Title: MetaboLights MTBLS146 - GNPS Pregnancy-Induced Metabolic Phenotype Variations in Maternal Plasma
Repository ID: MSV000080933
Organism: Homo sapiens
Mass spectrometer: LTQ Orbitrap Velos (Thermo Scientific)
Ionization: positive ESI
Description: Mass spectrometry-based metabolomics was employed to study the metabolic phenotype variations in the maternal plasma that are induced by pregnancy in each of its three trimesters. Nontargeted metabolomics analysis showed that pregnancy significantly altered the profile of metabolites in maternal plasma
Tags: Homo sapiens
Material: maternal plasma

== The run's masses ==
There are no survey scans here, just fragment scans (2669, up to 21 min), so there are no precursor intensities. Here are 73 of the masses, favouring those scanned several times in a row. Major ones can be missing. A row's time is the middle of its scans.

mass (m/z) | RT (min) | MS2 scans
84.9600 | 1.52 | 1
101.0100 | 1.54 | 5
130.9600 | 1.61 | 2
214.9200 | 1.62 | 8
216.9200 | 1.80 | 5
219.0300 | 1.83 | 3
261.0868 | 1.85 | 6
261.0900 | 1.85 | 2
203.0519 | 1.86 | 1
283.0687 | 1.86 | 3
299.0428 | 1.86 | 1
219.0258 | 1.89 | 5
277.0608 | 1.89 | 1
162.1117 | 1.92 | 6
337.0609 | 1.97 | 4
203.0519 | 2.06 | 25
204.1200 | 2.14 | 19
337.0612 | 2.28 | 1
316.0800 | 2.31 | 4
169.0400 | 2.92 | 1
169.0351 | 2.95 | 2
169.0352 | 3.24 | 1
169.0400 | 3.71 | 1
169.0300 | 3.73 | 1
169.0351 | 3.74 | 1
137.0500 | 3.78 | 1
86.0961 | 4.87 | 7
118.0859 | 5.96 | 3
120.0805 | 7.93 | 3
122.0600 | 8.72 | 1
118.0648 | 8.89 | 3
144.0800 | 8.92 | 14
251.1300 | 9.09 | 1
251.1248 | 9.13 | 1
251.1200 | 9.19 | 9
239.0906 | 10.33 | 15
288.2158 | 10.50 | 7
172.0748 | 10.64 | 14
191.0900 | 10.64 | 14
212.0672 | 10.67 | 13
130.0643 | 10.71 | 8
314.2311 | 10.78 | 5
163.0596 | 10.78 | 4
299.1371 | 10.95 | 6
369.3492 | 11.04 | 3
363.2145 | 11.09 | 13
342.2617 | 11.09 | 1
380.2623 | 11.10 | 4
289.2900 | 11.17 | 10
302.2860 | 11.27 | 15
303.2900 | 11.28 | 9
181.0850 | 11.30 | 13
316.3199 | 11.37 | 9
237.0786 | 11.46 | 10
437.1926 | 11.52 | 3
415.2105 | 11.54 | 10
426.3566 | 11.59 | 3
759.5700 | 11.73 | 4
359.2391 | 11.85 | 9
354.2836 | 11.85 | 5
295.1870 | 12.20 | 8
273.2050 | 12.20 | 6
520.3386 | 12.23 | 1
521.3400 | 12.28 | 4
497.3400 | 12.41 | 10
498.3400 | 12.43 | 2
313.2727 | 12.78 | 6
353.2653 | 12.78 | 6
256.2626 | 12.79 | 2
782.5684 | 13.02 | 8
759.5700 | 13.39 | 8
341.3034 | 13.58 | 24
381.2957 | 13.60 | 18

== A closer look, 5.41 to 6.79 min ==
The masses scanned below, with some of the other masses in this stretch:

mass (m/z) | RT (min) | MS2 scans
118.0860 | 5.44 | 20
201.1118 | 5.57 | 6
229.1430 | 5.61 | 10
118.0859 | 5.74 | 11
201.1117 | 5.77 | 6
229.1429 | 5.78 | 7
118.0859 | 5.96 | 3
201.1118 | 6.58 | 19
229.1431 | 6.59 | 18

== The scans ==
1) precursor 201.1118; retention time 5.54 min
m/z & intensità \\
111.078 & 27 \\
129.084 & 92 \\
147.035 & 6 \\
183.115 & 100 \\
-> Best ion formula, uncertain: C10H17O4+. This scan alone may not settle the call. Some main peaks are unassigned, so the spectrum may be mixed.

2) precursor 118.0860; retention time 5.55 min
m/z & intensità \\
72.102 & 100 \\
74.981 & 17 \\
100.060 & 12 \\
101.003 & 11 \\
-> Best ion formula, uncertain: C5H12NO2+. Some main peaks are unassigned, so the spectrum may be mixed.

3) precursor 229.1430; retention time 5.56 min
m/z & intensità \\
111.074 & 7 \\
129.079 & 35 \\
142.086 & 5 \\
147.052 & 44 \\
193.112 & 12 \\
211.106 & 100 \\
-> Ion formula C12H21O4+; adduct and structure open. This scan alone may not settle the call. Some main peaks are unassigned, so the spectrum may be mixed.

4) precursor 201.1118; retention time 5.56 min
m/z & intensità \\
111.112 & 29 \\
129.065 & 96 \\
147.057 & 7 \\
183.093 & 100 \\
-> Best ion formula, uncertain: C10H17O4+. This scan alone may not settle the call. Some main peaks are unassigned, so the spectrum may be mixed.

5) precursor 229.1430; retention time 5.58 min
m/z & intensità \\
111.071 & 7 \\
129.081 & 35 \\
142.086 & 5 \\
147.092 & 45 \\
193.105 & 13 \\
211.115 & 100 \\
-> Ion formula C12H21O4+; adduct and structure open. This scan alone may not settle the call. Some main peaks are unassigned, so the spectrum may be mixed.

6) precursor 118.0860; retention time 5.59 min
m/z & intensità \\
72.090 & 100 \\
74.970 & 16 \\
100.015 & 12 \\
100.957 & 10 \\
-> Best ion formula, uncertain: C5H12NO2+. Some main peaks are unassigned, so the spectrum may be mixed.

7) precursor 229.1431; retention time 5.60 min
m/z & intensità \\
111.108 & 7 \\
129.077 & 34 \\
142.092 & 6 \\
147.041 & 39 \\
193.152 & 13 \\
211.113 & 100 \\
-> Ion formula C12H21O4+; adduct and structure open. This scan alone may not settle the call. Some main peaks are unassigned, so the spectrum may be mixed.

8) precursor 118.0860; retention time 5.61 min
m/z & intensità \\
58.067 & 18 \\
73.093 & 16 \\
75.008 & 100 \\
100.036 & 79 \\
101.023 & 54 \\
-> Best ion formula, uncertain: C5H12NO2+. This scan alone may not settle the call. Some main peaks are unassigned, so the spectrum may be mixed.

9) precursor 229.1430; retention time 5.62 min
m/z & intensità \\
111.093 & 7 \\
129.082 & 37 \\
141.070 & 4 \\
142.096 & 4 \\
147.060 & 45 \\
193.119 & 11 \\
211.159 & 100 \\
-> Best ion formula, uncertain: C12H21O4+. This scan alone may not settle the call. Some main peaks are unassigned, so the spectrum may be mixed.

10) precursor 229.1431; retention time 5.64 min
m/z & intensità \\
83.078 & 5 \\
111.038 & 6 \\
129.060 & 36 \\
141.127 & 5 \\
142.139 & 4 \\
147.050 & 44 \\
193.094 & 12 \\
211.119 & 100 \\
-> Best ion formula, uncertain: C12H21O4+. This scan alone may not settle the call. Some main peaks are unassigned, so the spectrum may be mixed.

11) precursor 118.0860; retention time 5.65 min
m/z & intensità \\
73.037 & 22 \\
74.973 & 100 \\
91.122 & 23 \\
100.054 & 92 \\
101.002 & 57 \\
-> Best ion formula, uncertain: C5H12NO2+. This scan alone may not settle the call. Some main peaks are unassigned, so the spectrum may be mixed.

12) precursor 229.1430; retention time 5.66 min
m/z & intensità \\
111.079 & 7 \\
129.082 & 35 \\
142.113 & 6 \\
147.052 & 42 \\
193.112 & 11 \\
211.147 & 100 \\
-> Ion formula C12H21O4+; adduct and structure open. This scan alone may not settle the call. Some main peaks are unassigned, so the spectrum may be mixed.

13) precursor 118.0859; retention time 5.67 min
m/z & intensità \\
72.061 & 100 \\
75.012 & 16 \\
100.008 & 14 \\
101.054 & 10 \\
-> Best ion formula, uncertain: C5H12NO2+. Some main peaks are unassigned, so the spectrum may be mixed.

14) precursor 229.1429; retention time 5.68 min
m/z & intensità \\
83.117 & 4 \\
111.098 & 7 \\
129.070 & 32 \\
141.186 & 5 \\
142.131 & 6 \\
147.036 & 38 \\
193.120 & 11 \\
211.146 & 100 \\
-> Best ion formula, uncertain: C12H21O4+. This scan alone may not settle the call. Some main peaks are unassigned, so the spectrum may be mixed.

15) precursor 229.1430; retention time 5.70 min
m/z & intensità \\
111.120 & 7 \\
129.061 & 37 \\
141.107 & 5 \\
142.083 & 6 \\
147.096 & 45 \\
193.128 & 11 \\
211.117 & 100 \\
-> Best ion formula, uncertain: C12H21O4+. This scan alone may not settle the call. Some main peaks are unassigned, so the spectrum may be mixed.

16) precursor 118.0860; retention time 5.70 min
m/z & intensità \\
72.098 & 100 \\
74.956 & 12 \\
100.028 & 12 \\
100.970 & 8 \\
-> Best ion formula, uncertain: C5H12NO2+. Some main peaks are unassigned, so the spectrum may be mixed.

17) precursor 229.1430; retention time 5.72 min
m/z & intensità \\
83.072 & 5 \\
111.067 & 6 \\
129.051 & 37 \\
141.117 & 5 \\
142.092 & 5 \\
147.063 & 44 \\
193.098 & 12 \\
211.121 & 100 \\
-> Ion formula C12H21O4+; adduct and structure open. This scan alone may not settle the call. Some main peaks are unassigned, so the spectrum may be mixed.

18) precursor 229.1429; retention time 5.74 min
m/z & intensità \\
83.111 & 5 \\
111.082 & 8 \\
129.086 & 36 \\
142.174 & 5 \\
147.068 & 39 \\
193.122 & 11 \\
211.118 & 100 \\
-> Best ion formula, uncertain: C12H21O4+. This scan alone may not settle the call. Some main peaks are unassigned, so the spectrum may be mixed.

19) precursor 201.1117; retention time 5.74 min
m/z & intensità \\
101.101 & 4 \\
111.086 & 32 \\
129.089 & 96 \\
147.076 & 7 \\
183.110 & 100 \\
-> Best ion formula, uncertain: C10H17O4+. The call may need more than this one scan. Some main peaks are unassigned, so the spectrum may be mixed.

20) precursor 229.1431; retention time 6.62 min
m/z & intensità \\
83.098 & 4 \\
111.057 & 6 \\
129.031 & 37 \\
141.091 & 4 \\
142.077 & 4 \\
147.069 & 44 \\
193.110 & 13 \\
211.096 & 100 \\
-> Ion formula C12H21O4+; adduct and structure open. This scan alone may not settle the call. Some main peaks are unassigned, so the spectrum may be mixed.

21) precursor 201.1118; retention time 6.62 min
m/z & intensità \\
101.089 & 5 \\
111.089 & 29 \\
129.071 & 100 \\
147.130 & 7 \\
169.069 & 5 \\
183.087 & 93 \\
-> Best ion formula, uncertain: C10H17O4+. This scan alone may not settle the call. Some main peaks are unassigned, so the spectrum may be mixed.

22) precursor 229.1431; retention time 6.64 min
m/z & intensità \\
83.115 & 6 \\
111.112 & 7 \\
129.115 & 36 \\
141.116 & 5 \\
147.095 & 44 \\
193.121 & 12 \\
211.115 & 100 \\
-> Ion formula C12H21O4+; adduct and structure open. This scan alone may not settle the call. Some main peaks are unassigned, so the spectrum may be mixed.

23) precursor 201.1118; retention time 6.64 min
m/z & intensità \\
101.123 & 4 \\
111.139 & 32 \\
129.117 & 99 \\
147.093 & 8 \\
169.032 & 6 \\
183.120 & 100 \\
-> Best ion formula, uncertain: C10H17O4+. This scan alone may not settle the call. Some main peaks are unassigned, so the spectrum may be mixed.

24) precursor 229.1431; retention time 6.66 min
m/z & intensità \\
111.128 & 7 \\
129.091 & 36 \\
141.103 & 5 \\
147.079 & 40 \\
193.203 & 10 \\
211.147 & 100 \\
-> Best ion formula, uncertain: C12H21O4+. This scan alone may not settle the call. Some main peaks are unassigned, so the spectrum may be mixed.

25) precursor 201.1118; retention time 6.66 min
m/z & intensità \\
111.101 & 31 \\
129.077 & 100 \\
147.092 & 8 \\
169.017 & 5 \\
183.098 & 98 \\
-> Best ion formula, uncertain: C10H17O4+. This scan alone may not settle the call.

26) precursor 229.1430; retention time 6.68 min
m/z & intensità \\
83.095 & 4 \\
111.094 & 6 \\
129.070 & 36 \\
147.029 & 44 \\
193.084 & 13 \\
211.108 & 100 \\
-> Best ion formula, uncertain: C12H21O4+. This scan alone may not settle the call. Some main peaks are unassigned, so the spectrum may be mixed.

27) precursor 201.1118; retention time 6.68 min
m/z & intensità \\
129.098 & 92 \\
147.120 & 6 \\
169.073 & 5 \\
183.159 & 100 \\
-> Best ion formula, uncertain: C10H17O4+. This scan alone may not settle the call. Some main peaks are unassigned, so the spectrum may be mixed.

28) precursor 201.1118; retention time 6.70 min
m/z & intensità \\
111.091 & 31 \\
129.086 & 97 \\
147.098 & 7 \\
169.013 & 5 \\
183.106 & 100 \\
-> Best ion formula, uncertain: C10H17O4+. This scan alone may not settle the call. Some main peaks are unassigned, so the spectrum may be mixed.

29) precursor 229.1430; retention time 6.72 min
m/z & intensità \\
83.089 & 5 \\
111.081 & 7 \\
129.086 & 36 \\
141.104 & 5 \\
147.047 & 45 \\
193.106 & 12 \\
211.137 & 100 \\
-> Best ion formula, uncertain: C12H21O4+. This scan alone may not settle the call. Some main peaks are unassigned, so the spectrum may be mixed.

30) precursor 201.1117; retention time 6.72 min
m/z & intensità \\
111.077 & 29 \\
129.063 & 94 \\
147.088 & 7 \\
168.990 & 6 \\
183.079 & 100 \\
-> Best ion formula, uncertain: C10H17O4+. This scan alone may not settle the call. Some main peaks are unassigned, so the spectrum may be mixed.

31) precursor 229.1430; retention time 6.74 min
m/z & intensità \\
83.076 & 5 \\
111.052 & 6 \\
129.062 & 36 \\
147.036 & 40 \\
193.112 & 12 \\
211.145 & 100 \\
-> Best ion formula, uncertain: C12H21O4+. This scan alone may not settle the call. Some main peaks are unassigned, so the spectrum may be mixed.

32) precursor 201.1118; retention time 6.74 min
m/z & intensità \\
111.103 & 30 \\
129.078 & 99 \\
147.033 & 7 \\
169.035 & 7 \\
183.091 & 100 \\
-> Best ion formula, uncertain: C10H17O4+. This scan alone may not settle the call. Some main peaks are unassigned, so the spectrum may be mixed.

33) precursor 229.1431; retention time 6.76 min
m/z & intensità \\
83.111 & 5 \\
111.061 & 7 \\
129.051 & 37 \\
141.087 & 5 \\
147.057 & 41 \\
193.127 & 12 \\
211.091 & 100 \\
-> Ion formula C12H21O4+; adduct and structure open. This scan alone may not settle the call. Some main peaks are unassigned, so the spectrum may be mixed.

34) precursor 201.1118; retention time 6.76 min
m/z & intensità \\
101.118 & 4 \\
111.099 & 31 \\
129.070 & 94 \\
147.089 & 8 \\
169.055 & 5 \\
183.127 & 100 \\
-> Best ion formula, uncertain: C10H17O4+. This scan alone may not settle the call. Some main peaks are unassigned, so the spectrum may be mixed.

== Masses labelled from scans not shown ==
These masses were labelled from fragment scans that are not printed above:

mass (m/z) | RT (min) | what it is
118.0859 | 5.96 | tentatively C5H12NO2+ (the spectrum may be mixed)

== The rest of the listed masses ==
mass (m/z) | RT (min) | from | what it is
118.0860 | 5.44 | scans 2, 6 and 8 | tentatively C5H12NO2+ (the spectrum may be mixed)
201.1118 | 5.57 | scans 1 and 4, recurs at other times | tentatively C10H17O4+ (the spectrum may be mixed) (perhaps background, or a peak's tail)
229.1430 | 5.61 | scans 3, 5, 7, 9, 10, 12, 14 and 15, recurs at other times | probably C12H21O4+ (the spectrum may be mixed) (perhaps background, or a peak's tail)
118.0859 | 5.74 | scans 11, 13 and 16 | tentatively C5H12NO2+ (the spectrum may be mixed)
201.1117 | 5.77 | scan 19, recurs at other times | tentatively C10H17O4+ (the spectrum may be mixed) (perhaps background, or a peak's tail)
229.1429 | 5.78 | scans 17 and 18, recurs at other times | probably C12H21O4+ (the spectrum may be mixed) (perhaps background, or a peak's tail)
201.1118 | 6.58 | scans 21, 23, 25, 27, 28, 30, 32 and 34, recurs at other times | tentatively C10H17O4+ (the spectrum may be mixed) (perhaps background, or a peak's tail)
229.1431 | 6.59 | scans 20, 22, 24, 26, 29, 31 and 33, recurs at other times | probably C12H21O4+ (the spectrum may be mixed) (perhaps background, or a peak's tail)